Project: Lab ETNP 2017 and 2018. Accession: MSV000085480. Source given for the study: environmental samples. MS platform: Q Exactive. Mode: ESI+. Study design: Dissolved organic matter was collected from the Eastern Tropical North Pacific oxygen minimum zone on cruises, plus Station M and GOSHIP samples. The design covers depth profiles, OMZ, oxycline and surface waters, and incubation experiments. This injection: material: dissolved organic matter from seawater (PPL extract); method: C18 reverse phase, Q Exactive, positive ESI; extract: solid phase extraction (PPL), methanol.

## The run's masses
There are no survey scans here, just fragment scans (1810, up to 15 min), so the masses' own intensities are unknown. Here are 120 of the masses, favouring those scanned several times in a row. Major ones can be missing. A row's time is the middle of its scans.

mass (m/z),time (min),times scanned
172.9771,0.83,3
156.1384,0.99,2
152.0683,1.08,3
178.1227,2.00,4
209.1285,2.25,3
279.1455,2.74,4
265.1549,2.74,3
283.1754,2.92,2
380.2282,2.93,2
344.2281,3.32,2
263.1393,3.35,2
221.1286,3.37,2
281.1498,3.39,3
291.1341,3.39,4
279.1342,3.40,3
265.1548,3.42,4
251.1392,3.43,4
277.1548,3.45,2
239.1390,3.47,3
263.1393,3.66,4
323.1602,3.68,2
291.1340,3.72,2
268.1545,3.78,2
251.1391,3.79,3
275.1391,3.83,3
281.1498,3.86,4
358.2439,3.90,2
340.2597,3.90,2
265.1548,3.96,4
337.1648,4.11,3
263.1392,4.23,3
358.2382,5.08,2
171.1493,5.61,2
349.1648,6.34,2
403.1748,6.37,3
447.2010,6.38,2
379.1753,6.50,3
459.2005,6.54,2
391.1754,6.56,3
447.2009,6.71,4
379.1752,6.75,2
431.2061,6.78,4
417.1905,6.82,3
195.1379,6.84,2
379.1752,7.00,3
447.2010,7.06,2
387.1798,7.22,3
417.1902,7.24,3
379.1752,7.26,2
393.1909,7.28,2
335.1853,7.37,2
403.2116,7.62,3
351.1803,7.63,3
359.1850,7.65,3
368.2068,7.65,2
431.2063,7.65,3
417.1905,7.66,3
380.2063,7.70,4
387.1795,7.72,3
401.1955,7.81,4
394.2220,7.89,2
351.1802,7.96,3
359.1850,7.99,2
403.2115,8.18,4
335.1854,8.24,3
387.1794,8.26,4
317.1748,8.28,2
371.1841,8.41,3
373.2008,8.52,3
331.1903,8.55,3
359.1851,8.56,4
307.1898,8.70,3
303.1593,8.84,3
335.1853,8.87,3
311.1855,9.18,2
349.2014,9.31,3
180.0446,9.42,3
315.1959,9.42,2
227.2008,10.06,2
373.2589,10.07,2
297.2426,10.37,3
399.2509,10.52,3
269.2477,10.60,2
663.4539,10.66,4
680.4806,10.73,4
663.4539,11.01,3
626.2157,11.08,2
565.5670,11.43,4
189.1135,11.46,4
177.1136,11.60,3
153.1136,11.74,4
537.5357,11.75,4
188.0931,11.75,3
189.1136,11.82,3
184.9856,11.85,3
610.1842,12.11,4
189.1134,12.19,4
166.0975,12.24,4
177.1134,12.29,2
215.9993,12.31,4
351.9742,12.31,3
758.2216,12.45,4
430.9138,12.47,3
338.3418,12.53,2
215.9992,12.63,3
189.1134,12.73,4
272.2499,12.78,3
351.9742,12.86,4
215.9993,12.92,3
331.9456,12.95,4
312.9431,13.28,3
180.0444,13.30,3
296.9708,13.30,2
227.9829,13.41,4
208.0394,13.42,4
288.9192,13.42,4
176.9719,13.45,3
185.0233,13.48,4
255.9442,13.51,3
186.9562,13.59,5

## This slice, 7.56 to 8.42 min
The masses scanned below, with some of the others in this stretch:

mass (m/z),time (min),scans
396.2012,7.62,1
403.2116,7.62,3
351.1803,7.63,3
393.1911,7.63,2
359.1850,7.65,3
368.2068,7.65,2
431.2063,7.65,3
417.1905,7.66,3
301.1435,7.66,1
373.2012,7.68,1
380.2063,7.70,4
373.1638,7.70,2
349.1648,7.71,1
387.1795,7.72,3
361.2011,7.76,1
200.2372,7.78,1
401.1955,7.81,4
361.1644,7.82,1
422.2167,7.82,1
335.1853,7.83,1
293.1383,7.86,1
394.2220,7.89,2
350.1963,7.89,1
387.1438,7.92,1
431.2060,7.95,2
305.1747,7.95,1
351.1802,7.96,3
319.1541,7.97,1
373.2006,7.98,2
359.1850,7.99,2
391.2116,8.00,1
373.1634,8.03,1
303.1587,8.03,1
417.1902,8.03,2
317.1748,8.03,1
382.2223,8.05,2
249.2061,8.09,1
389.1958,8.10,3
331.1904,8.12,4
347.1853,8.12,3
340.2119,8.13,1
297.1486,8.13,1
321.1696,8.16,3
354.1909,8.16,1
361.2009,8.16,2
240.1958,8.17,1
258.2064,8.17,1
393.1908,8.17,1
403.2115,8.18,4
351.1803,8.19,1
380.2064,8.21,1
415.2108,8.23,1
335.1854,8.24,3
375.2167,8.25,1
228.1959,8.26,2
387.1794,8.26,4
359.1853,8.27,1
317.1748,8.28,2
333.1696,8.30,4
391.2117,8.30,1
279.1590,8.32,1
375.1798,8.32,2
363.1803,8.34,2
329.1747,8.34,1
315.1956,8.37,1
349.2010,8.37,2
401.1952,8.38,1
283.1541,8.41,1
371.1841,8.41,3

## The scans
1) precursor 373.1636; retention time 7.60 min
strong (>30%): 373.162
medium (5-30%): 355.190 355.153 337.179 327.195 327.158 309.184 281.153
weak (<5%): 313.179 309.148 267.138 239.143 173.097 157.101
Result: Tentative composition C19H26NaO6+. This ion alone may not settle the call.
Peak assignments:
  157.101 C12H13+
  173.097 C12H13O+
  239.143 C17H19O+
  267.138 C18H19O2+
  281.153 C19H21O2+
  309.148 C18H22NaO3+ (loss of CH2O2 + H2O)
  327.158 C18H24NaO4+ (loss of CH2O2)
  355.153 C19H24NaO5+ (loss of H2O)
  373.162 C19H26NaO6+ (precursor)

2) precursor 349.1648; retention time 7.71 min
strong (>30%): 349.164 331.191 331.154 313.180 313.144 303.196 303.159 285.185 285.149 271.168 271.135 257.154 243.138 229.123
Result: C19H25O6+; most likely C19H24O6 as [M+H]+. No structure assigned.
Peak assignments:
  229.123 C15H17O2+
  243.138 C16H19O2+
  257.154 C17H21O2+ (loss of C2H4O4)
  285.149 C18H21O3+ (loss of CH2O2 + H2O)
  303.159 C18H23O4+ (loss of CH2O2)
  313.144 C19H21O4+ (loss of 2 H2O)
  331.154 C19H23O5+ (loss of H2O)
  349.164 C19H25O6+ (precursor)

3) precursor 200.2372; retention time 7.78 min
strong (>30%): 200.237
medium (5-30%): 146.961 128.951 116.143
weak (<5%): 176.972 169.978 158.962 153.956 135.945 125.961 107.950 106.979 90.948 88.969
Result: Tentative composition C13H30N+. This spectrum alone may not be enough to confirm it.

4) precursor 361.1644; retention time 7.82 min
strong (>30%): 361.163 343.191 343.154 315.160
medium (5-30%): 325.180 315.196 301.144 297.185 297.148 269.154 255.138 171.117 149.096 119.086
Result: C20H25O6+; most likely C20H24O6 as [M+H]+. No structure assigned.
Peak assignments:
  119.086 C9H11+
  149.096 C10H13O+
  171.117 C13H15+
  255.138 C17H19O2+
  269.154 C18H21O2+ (loss of C2H4O4)
  297.148 C19H21O3+ (loss of CH2O2 + H2O)
  301.144 C18H21O4+ (loss of C2H4O2)
  315.160 C19H23O4+ (loss of CH2O2)
  343.154 C20H23O5+ (loss of H2O)
  361.163 C20H25O6+ (precursor)

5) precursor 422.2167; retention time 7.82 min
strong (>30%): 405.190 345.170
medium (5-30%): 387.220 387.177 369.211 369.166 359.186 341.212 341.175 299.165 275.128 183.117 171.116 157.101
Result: C22H32NO7+; most likely C22H28O7 as [M+NH4]+. No structure assigned.
Peak assignments:
  157.101 C12H13+
  171.116 C13H15+
  183.117 C14H15+
  275.128 C16H19O4+
  299.165 C19H23O3+
  341.175 C21H25O4+
  345.170 C20H25O5+ (loss of C2H7NO2)
  359.186 C21H27O5+ (loss of CH5NO2)
  405.190 C22H29O7+ (loss of NH3)

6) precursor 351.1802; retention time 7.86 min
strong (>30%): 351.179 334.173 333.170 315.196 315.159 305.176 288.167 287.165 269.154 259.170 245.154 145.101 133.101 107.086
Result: C19H27O6+; most likely C19H26O6 as [M+H]+. No structure assigned.
Peak assignments:
  107.086 C8H11+
  133.101 C10H13+
  145.101 C11H13+
  245.154 C16H21O2+
  259.170 C17H23O2+ (loss of C2H4O4)
  269.154 C18H21O2+
  287.165 C18H23O3+ (loss of CH2O2 + H2O)
  305.176 C18H25O4+ (loss of CH2O2)
  315.159 C19H23O4+ (loss of 2 H2O)
  333.170 C19H25O5+ (loss of H2O)
  351.179 C19H27O6+ (precursor)

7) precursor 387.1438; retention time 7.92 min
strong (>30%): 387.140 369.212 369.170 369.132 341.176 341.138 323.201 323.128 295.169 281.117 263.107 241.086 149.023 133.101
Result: Tentative composition C19H24NaO7+. This ion alone may not settle the call.
Peak assignments:
  133.101 C10H13+
  149.023 C8H5O3+
  241.086 C15H13O3+
  263.107 C18H15O2+
  281.117 C18H17O3+
  369.132 C19H22NaO6+ (loss of H2O)
  387.140 C19H24NaO7+ (precursor)

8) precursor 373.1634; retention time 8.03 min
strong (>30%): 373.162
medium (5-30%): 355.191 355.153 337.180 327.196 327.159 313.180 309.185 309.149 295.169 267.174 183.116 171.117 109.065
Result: Elutes with scan 6, and the two masses fit one molecule, C19H26O6, as [M+H]+ there and [M+Na]+ here. From this scan alone: Mass differences fit H2O to 355.153. By mass alone: 171.117 C13H15+, 109.065 C7H9O+. No formula scored well. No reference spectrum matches.

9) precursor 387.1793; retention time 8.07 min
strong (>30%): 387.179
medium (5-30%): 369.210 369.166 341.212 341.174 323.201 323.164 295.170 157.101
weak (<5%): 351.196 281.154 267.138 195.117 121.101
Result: Composition C22H27O6+; not identified further. A better scan would help confirm this.
Peak assignments:
  121.101 C9H13+
  157.101 C12H13+
  195.117 C15H15+
  267.138 C18H19O2+
  281.154 C19H21O2+
  295.170 C20H23O2+ (loss of C2H4O4)
  323.164 C21H23O3+ (loss of CH2O2 + H2O)
  341.174 C21H25O4+ (loss of CH2O2)
  387.179 C22H27O6+ (precursor)

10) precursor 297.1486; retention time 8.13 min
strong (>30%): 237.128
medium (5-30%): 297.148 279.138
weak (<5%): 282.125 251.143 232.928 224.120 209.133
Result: Composition C19H21O3+; not identified further.
Peak assignments:
  237.128 C17H17O+ (loss of C2H4O2)
  279.138 C19H19O2+ (loss of H2O)
  297.148 C19H21O3+ (precursor)

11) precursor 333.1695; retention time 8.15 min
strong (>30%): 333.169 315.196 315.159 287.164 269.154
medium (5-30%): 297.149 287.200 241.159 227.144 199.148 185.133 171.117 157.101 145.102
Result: Composition C19H25O5+; not identified further.
Peak assignments:
  145.102 C11H13+
  157.101 C12H13+
  171.117 C13H15+
  185.133 C14H17+
  199.148 C15H19+
  227.144 C16H19O+
  241.159 C17H21O+ (loss of C2H4O4)
  269.154 C18H21O2+ (loss of CH2O2 + H2O)
  287.164 C18H23O3+ (loss of CH2O2)
  297.149 C19H21O3+ (loss of 2 H2O)
  315.159 C19H23O4+ (loss of H2O)
  333.169 C19H25O5+ (precursor)

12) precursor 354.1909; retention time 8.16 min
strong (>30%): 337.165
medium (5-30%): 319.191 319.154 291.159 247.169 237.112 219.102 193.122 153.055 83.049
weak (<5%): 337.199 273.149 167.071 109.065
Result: C18H28NO6+; most likely C18H24O6 as [M+NH4]+. No structure assigned.
Peak assignments:
  83.049 C5H7O+
  109.065 C7H9O+
  153.055 C8H9O3+
  167.071 C9H11O3+
  193.122 C12H17O2+
  219.102 C13H15O3+
  237.112 C13H17O4+
  247.169 C16H23O2+
  273.149 C17H21O3+
  291.159 C17H23O4+ (loss of CH5NO2)
  319.154 C18H23O5+ (loss of H2O + NH3)
  337.165 C18H25O6+ (loss of NH3)

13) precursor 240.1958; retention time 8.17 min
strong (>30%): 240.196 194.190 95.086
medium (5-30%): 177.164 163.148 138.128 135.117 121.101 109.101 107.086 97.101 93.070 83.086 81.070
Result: Composition C14H26NO2+; not identified further.
Peak assignments:
  81.070 C6H9+
  83.086 C6H11+
  93.070 C7H9+
  95.086 C7H11+
  97.101 C7H13+
  107.086 C8H11+
  109.101 C8H13+
  121.101 C9H13+
  135.117 C10H15+
  138.128 C9H16N+
  163.148 C12H19+ (loss of C2H7NO2)
  177.164 C13H21+ (loss of CH5NO2)
  194.190 C13H24N+ (loss of CH2O2)
  240.196 C14H26NO2+ (precursor)

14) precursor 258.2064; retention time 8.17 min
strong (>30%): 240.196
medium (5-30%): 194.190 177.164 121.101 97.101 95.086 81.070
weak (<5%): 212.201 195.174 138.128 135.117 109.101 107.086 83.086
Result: C14H28NO3+; most likely C14H27NO3 as [M+H]+. No structure assigned. Likely class: Fatty Acyls.
Peak assignments:
  81.070 C6H9+
  83.086 C6H11+
  95.086 C7H11+
  97.101 C7H13+
  107.086 C8H11+
  109.101 C8H13+
  121.101 C9H13+
  138.128 C9H16N+
  177.164 C13H21+
  194.190 C13H24N+ (loss of CH2O2 + H2O)
  195.174 C13H23O+ (loss of CH5NO2)
  212.201 C13H26NO+ (loss of CH2O2)
  240.196 C14H26NO2+ (loss of H2O)
Possible structures for C14H27NO3 [M+H]+ (probability):
  14-amino-14-oxotetradecanoic acid, NC(=O)CCCCCCCCCCCCC(=O)O (in silico) (0.12)
  14-amino-7-oxotetradecanoic acid, NCCCCCCCC(=O)CCCCCC(=O)O (0.06)
  other (0.82)

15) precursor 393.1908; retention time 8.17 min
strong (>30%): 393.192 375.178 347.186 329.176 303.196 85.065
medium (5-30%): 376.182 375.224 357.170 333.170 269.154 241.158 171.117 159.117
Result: C21H29O7+; most likely C21H28O7 as [M+H]+. No structure assigned.
Peak assignments:
  85.065 C5H9O+
  159.117 C12H15+
  171.117 C13H15+
  241.158 C17H21O+
  269.154 C18H21O2+
  303.196 C19H27O3+ (loss of C2H2O4)
  329.176 C20H25O4+ (loss of CH2O2 + H2O)
  333.170 C19H25O5+ (loss of C2H4O2)
  347.186 C20H27O5+ (loss of CH2O2)
  357.170 C21H25O5+ (loss of 2 H2O)
  393.192 C21H29O7+ (precursor)

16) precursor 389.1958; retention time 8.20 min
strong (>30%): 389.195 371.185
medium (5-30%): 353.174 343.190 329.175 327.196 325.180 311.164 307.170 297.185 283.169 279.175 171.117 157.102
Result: Composition C22H29O6+; not identified further.
Peak assignments:
  157.102 C12H13+
  171.117 C13H15+
  279.175 C20H23O+
  283.169 C19H23O2+
  297.185 C20H25O2+ (loss of C2H4O4)
  307.170 C21H23O2+
  311.164 C20H23O3+ (loss of C2H6O3)
  325.180 C21H25O3+ (loss of CH2O2 + H2O)
  327.196 C21H27O3+ (loss of CH2O3)
  329.175 C20H25O4+ (loss of C2H4O2)
  343.190 C21H27O4+ (loss of CH2O2)
  353.174 C22H25O4+ (loss of 2 H2O)
  371.185 C22H27O5+ (loss of H2O)
  389.195 C22H29O6+ (precursor)

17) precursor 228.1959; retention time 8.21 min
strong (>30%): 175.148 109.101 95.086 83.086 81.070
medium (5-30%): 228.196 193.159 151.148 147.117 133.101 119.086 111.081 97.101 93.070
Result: Composition C13H26NO2+; not identified further.
Peak assignments:
  81.070 C6H9+
  83.086 C6H11+
  93.070 C7H9+
  95.086 C7H11+
  97.101 C7H13+
  109.101 C8H13+
  111.081 C7H11O+
  119.086 C9H11+
  133.101 C10H13+
  147.117 C11H15+
  151.148 C11H19+ (loss of C2H7NO2)
  175.148 C13H19+ (loss of 2 H2O + NH3)
  193.159 C13H21O+ (loss of H2O + NH3)
  228.196 C13H26NO2+ (precursor)

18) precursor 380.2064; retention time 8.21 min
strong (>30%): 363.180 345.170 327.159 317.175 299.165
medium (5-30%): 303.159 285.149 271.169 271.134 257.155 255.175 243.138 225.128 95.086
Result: C20H30NO6+; most likely C20H26O6 as [M+NH4]+. No structure assigned.
Peak assignments:
  95.086 C7H11+
  243.138 C16H19O2+
  255.175 C18H23O+
  257.155 C17H21O2+
  271.134 C17H19O3+
  271.169 C18H23O2+
  285.149 C18H21O3+
  299.165 C19H23O3+
  303.159 C18H23O4+ (loss of C2H7NO2)
  317.175 C19H25O4+ (loss of CH5NO2)
  327.159 C20H23O4+ (loss of 2 H2O + NH3)
  345.170 C20H25O5+ (loss of H2O + NH3)
  363.180 C20H27O6+ (loss of NH3)

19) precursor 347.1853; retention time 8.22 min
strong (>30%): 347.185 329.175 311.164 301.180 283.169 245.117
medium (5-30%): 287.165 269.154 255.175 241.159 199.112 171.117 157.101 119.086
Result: Composition C20H27O5+; not identified further.
Peak assignments:
  119.086 C9H11+
  157.101 C12H13+
  171.117 C13H15+
  199.112 C14H15O+
  241.159 C17H21O+
  245.117 C15H17O3+
  255.175 C18H23O+ (loss of C2H4O4)
  269.154 C18H21O2+ (loss of C2H6O3)
  283.169 C19H23O2+ (loss of CH2O2 + H2O)
  287.165 C18H23O3+ (loss of C2H4O2)
  301.180 C19H25O3+ (loss of CH2O2)
  311.164 C20H23O3+ (loss of 2 H2O)
  329.175 C20H25O4+ (loss of H2O)
  347.185 C20H27O5+ (precursor)

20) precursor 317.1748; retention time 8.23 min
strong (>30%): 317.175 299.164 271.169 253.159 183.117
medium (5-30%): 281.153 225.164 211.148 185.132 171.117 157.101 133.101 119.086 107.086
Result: Composition C19H25O4+; not identified further.
Peak assignments:
  107.086 C8H11+
  119.086 C9H11+
  133.101 C10H13+
  157.101 C12H13+
  171.117 C13H15+
  183.117 C14H15+
  185.132 C14H17+
  211.148 C16H19+
  225.164 C17H21+ (loss of C2H4O4)
  253.159 C18H21O+ (loss of CH2O2 + H2O)
  271.169 C18H23O2+ (loss of CH2O2)
  281.153 C19H21O2+ (loss of 2 H2O)
  299.164 C19H23O3+ (loss of H2O)
  317.175 C19H25O4+ (precursor)

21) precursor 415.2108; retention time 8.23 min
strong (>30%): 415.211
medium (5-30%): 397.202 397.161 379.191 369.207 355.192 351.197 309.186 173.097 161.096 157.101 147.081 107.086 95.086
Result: Composition C24H31O6+; not identified further.
Peak assignments:
  95.086 C7H11+
  107.086 C8H11+
  147.081 C10H11O+
  157.101 C12H13+
  161.096 C11H13O+
  173.097 C12H13O+
  309.186 C21H25O2+
  351.197 C23H27O3+ (loss of CH2O2 + H2O)
  369.207 C23H29O4+ (loss of CH2O2)
  379.191 C24H27O4+ (loss of 2 H2O)
  397.202 C24H29O5+ (loss of H2O)
  415.211 C24H31O6+ (precursor)

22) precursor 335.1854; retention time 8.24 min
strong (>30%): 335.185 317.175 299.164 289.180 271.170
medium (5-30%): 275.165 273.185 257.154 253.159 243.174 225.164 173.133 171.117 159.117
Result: Composition C19H27O5+; not identified further.
Peak assignments:
  159.117 C12H15+
  171.117 C13H15+
  173.133 C13H17+
  225.164 C17H21+
  243.174 C17H23O+ (loss of C2H4O4)
  253.159 C18H21O+
  257.154 C17H21O2+ (loss of C2H6O3)
  271.170 C18H23O2+ (loss of CH2O2 + H2O)
  273.185 C18H25O2+ (loss of CH2O3)
  275.165 C17H23O3+ (loss of C2H4O2)
  289.180 C18H25O3+ (loss of CH2O2)
  299.164 C19H23O3+ (loss of 2 H2O)
  317.175 C19H25O4+ (loss of H2O)
  335.185 C19H27O5+ (precursor)

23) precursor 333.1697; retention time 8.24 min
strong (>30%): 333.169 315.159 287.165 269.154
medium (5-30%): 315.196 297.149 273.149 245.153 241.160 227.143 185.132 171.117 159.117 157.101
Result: Composition C19H25O5+; not identified further.
Peak assignments:
  157.101 C12H13+
  159.117 C12H15+
  171.117 C13H15+
  185.132 C14H17+
  227.143 C16H19O+
  241.160 C17H21O+ (loss of C2H4O4)
  245.153 C16H21O2+ (loss of C3H4O3)
  269.154 C18H21O2+ (loss of CH2O2 + H2O)
  273.149 C17H21O3+ (loss of C2H4O2)
  287.165 C18H23O3+ (loss of CH2O2)
  297.149 C19H21O3+ (loss of 2 H2O)
  315.159 C19H23O4+ (loss of H2O)
  333.169 C19H25O5+ (precursor)

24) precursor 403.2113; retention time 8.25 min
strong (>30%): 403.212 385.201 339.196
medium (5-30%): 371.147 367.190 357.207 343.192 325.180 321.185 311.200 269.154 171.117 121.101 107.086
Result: Composition C23H31O6+; not identified further.
Peak assignments:
  107.086 C8H11+
  121.101 C9H13+
  171.117 C13H15+
  269.154 C18H21O2+
  311.200 C21H27O2+ (loss of C2H4O4)
  321.185 C22H25O2+
  325.180 C21H25O3+ (loss of C2H6O3)
  339.196 C22H27O3+ (loss of CH2O2 + H2O)
  343.192 C21H27O4+ (loss of C2H4O2)
  357.207 C22H29O4+ (loss of CH2O2)
  367.190 C23H27O4+ (loss of 2 H2O)
  385.201 C23H29O5+ (loss of H2O)
  403.212 C23H31O6+ (precursor)

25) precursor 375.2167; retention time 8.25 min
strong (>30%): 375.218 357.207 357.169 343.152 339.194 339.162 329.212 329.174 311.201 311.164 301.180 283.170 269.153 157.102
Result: Composition C22H31O5+; not identified further. A better scan would help confirm this.
Peak assignments:
  157.102 C12H13+
  269.153 C18H21O2+
  283.170 C19H23O2+ (loss of C3H8O3)
  301.180 C19H25O3+ (loss of C3H6O2)
  311.164 C20H23O3+
  311.201 C21H27O2+ (loss of CH2O2 + H2O)
  329.174 C20H25O4+ (loss of C2H6O)
  329.212 C21H29O3+ (loss of CH2O2)
  339.194 C22H27O3+ (loss of 2 H2O)
  357.207 C22H29O4+ (loss of H2O)
  375.218 C22H31O5+ (precursor)

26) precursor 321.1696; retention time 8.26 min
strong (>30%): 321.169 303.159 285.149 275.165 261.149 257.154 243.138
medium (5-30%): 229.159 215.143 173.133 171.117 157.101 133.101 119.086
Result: C18H25O5+; most likely C18H24O5 as [M+H]+. No structure assigned.
Peak assignments:
  119.086 C9H11+
  133.101 C10H13+
  157.101 C12H13+
  171.117 C13H15+
  173.133 C13H17+
  215.143 C15H19O+
  229.159 C16H21O+ (loss of C2H4O4)
  243.138 C16H19O2+ (loss of C2H6O3)
  257.154 C17H21O2+ (loss of CH2O2 + H2O)
  261.149 C16H21O3+ (loss of C2H4O2)
  275.165 C17H23O3+ (loss of CH2O2)
  285.149 C18H21O3+ (loss of 2 H2O)
  303.159 C18H23O4+ (loss of H2O)
  321.169 C18H25O5+ (precursor)

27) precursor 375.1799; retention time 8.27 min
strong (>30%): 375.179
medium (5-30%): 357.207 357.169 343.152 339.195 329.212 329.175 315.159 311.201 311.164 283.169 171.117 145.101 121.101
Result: Composition C21H27O6+; not identified further.
Peak assignments:
  121.101 C9H13+
  145.101 C11H13+
  171.117 C13H15+
  283.169 C19H23O2+ (loss of C2H4O4)
  311.164 C20H23O3+ (loss of CH2O2 + H2O)
  315.159 C19H23O4+ (loss of C2H4O2)
  329.175 C20H25O4+ (loss of CH2O2)
  357.169 C21H25O5+ (loss of H2O)
  375.179 C21H27O6+ (precursor)

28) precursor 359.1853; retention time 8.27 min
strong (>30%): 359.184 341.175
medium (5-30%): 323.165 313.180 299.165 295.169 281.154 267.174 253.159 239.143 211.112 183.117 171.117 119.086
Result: Composition C21H27O5+; not identified further.
Peak assignments:
  119.086 C9H11+
  171.117 C13H15+
  183.117 C14H15+
  211.112 C15H15O+
  239.143 C17H19O+
  253.159 C18H21O+
  267.174 C19H23O+ (loss of C2H4O4)
  281.154 C19H21O2+ (loss of C2H6O3)
  295.169 C20H23O2+ (loss of CH2O2 + H2O)
  299.165 C19H23O3+ (loss of C2H4O2)
  313.180 C20H25O3+ (loss of CH2O2)
  323.165 C21H23O3+ (loss of 2 H2O)
  341.175 C21H25O4+ (loss of H2O)
  359.184 C21H27O5+ (precursor)

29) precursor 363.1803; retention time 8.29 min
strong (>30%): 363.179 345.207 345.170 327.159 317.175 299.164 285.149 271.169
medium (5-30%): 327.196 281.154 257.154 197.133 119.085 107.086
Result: C20H27O6+; most likely C20H26O6 as [M+H]+. No structure assigned.
Peak assignments:
  107.086 C8H11+
  119.085 C9H11+
  197.133 C15H17+
  257.154 C17H21O2+
  271.169 C18H23O2+ (loss of C2H4O4)
  281.154 C19H21O2+
  285.149 C18H21O3+ (loss of C2H6O3)
  299.164 C19H23O3+ (loss of CH2O2 + H2O)
  317.175 C19H25O4+ (loss of CH2O2)
  327.159 C20H23O4+ (loss of 2 H2O)
  345.170 C20H25O5+ (loss of H2O)
  363.179 C20H27O6+ (precursor)

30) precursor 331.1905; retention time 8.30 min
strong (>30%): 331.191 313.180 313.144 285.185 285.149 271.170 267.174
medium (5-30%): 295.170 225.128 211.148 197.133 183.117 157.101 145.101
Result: Composition C20H27O4+; not identified further.
Peak assignments:
  145.101 C11H13+
  157.101 C12H13+
  183.117 C14H15+
  197.133 C15H17+
  211.148 C16H19+
  225.128 C16H17O+
  267.174 C19H23O+ (loss of CH2O2 + H2O)
  271.170 C18H23O2+ (loss of C2H4O2)
  285.149 C18H21O3+ (loss of C2H6O)
  285.185 C19H25O2+ (loss of CH2O2)
  295.170 C20H23O2+ (loss of 2 H2O)
  313.180 C20H25O3+ (loss of H2O)
  331.191 C20H27O4+ (precursor)

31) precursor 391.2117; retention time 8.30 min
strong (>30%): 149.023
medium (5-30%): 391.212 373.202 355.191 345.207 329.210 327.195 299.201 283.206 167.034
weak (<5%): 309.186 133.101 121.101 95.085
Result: Composition C22H31O6+; not identified further.
Peak assignments:
  95.085 C7H11+
  121.101 C9H13+
  133.101 C10H13+
  149.023 C8H5O3+
  167.034 C8H7O4+
  283.206 C20H27O+
  299.201 C20H27O2+ (loss of C2H4O4)
  327.195 C21H27O3+ (loss of CH2O2 + H2O)
  329.210 C21H29O3+ (loss of CH2O3)
  345.207 C21H29O4+ (loss of CH2O2)
  355.191 C22H27O4+ (loss of 2 H2O)
  373.202 C22H29O5+ (loss of H2O)
  391.212 C22H31O6+ (precursor)

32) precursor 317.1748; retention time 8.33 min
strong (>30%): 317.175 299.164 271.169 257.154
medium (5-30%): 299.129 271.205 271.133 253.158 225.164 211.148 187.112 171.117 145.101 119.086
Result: Composition C19H25O4+; not identified further.
Peak assignments:
  119.086 C9H11+
  145.101 C11H13+
  171.117 C13H15+
  187.112 C13H15O+
  211.148 C16H19+
  225.164 C17H21+ (loss of C2H4O4)
  253.158 C18H21O+ (loss of CH2O2 + H2O)
  257.154 C17H21O2+ (loss of C2H4O2)
  271.133 C17H19O3+ (loss of C2H6O)
  271.169 C18H23O2+ (loss of CH2O2)
  299.164 C19H23O3+ (loss of H2O)
  317.175 C19H25O4+ (precursor)

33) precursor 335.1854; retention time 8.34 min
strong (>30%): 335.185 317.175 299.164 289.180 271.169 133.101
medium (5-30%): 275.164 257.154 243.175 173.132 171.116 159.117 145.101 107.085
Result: Composition C19H27O5+; not identified further.
Peak assignments:
  107.085 C8H11+
  133.101 C10H13+
  145.101 C11H13+
  159.117 C12H15+
  171.116 C13H15+
  173.132 C13H17+
  243.175 C17H23O+ (loss of C2H4O4)
  257.154 C17H21O2+ (loss of C2H6O3)
  271.169 C18H23O2+ (loss of CH2O2 + H2O)
  275.164 C17H23O3+ (loss of C2H4O2)
  289.180 C18H25O3+ (loss of CH2O2)
  299.164 C19H23O3+ (loss of 2 H2O)
  317.175 C19H25O4+ (loss of H2O)
  335.185 C19H27O5+ (precursor)

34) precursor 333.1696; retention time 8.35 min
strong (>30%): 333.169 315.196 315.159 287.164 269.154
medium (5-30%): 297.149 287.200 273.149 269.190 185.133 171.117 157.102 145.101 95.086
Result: Composition C19H25O5+; not identified further.
Peak assignments:
  95.086 C7H11+
  145.101 C11H13+
  157.102 C12H13+
  171.117 C13H15+
  185.133 C14H17+
  269.154 C18H21O2+ (loss of CH2O2 + H2O)
  273.149 C17H21O3+ (loss of C2H4O2)
  287.164 C18H23O3+ (loss of CH2O2)
  297.149 C19H21O3+ (loss of 2 H2O)
  315.159 C19H23O4+ (loss of H2O)
  333.169 C19H25O5+ (precursor)

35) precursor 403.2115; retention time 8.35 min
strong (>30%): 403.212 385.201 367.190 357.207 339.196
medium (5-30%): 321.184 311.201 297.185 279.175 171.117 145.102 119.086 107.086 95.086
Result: Composition C23H31O6+; not identified further.
Peak assignments:
  95.086 C7H11+
  107.086 C8H11+
  119.086 C9H11+
  145.102 C11H13+
  171.117 C13H15+
  279.175 C20H23O+
  297.185 C20H25O2+
  311.201 C21H27O2+ (loss of C2H4O4)
  321.184 C22H25O2+
  339.196 C22H27O3+ (loss of CH2O2 + H2O)
  357.207 C22H29O4+ (loss of CH2O2)
  367.190 C23H27O4+ (loss of 2 H2O)
  385.201 C23H29O5+ (loss of H2O)
  403.212 C23H31O6+ (precursor)

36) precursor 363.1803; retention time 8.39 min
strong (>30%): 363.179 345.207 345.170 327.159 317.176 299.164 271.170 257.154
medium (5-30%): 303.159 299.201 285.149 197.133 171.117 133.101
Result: C20H27O6+; most likely C20H26O6 as [M+H]+. No structure assigned.
Peak assignments:
  133.101 C10H13+
  171.117 C13H15+
  197.133 C15H17+
  257.154 C17H21O2+
  271.170 C18H23O2+ (loss of C2H4O4)
  285.149 C18H21O3+ (loss of C2H6O3)
  299.164 C19H23O3+ (loss of CH2O2 + H2O)
  303.159 C18H23O4+ (loss of C2H4O2)
  317.176 C19H25O4+ (loss of CH2O2)
  327.159 C20H23O4+ (loss of 2 H2O)
  345.170 C20H25O5+ (loss of H2O)
  363.179 C20H27O6+ (precursor)

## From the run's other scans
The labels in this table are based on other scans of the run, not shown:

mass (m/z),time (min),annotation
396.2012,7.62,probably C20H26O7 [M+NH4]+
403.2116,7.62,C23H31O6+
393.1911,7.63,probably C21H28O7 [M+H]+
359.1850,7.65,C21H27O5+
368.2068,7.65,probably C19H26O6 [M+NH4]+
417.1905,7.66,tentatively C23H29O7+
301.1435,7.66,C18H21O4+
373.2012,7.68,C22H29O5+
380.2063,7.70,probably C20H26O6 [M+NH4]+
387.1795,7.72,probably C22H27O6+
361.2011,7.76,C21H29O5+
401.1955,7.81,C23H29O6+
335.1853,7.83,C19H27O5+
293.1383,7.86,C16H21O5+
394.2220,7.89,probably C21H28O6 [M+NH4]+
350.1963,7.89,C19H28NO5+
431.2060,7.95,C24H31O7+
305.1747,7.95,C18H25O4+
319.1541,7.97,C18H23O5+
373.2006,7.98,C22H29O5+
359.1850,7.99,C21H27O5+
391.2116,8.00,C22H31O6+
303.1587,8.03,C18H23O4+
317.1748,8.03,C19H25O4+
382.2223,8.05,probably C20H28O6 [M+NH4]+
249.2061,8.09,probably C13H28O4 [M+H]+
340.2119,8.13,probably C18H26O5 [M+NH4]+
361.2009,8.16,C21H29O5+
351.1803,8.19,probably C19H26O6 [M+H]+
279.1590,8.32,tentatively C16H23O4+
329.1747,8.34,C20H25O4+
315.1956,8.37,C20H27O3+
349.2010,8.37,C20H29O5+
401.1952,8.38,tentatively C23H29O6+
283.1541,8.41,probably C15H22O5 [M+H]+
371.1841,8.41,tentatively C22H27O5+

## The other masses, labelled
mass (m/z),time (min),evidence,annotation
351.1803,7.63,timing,probably [M+H]+ of the molecule that gives 368.2068 (C19H26O6)
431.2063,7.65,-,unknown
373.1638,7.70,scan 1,tentatively C19H26NaO6+
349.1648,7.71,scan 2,probably C19H24O6 [M+H]+
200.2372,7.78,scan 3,tentatively C13H30N+
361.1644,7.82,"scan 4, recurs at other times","probably C20H24O6 [M+H]+ (perhaps background, or a peak's tail)"
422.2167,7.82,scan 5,probably C22H28O7 [M+NH4]+
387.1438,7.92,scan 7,tentatively C19H24NaO7+
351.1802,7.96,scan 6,probably C19H26O6 [M+H]+
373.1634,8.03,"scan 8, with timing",probably [M+Na]+ of the molecule that gives 351.1802 (C19H26O6)
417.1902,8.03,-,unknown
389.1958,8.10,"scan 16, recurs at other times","C22H29O6+ (perhaps background, or a peak's tail)"
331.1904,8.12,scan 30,C20H27O4+
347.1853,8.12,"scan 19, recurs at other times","C20H27O5+ (perhaps background, or a peak's tail)"
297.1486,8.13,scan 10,C19H21O3+
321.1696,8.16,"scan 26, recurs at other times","probably C18H24O5 [M+H]+ (perhaps background, or a peak's tail)"
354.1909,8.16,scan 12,probably C18H24O6 [M+NH4]+
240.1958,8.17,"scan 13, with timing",probably [M+H-H2O]+ of the molecule that gives 258.2064 (C14H27NO3)
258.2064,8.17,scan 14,probably C14H27NO3 [M+H]+
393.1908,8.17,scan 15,probably C21H28O7 [M+H]+
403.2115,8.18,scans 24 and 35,C23H31O6+
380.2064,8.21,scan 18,probably C20H26O6 [M+NH4]+
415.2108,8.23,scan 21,C24H31O6+
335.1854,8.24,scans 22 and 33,C19H27O5+
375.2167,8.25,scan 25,probably C22H31O5+
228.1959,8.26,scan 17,C13H26NO2+
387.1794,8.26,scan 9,probably C22H27O6+
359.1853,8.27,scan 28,C21H27O5+
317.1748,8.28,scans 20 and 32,C19H25O4+
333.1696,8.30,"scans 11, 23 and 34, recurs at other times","C19H25O5+ (perhaps background, or a peak's tail)"
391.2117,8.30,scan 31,C22H31O6+
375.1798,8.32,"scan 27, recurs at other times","C21H27O6+ (perhaps background, or a peak's tail)"
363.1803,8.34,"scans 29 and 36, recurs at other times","probably C20H26O6 [M+H]+ (perhaps background, or a peak's tail)"

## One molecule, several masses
- At 7.65 min, 2 masses probably come from one molecule, C19H26O6: 368.2068 [M+NH4]+ and 351.1803 [M+H]+.
- At 7.96 min, 2 masses probably come from one molecule, C19H26O6: 351.1802 [M+H]+ and 373.1634 [M+Na]+.
- At 8.17 min, 2 masses probably come from one molecule, C14H27NO3: 258.2064 [M+H]+ and 240.1958 [M+H-H2O]+.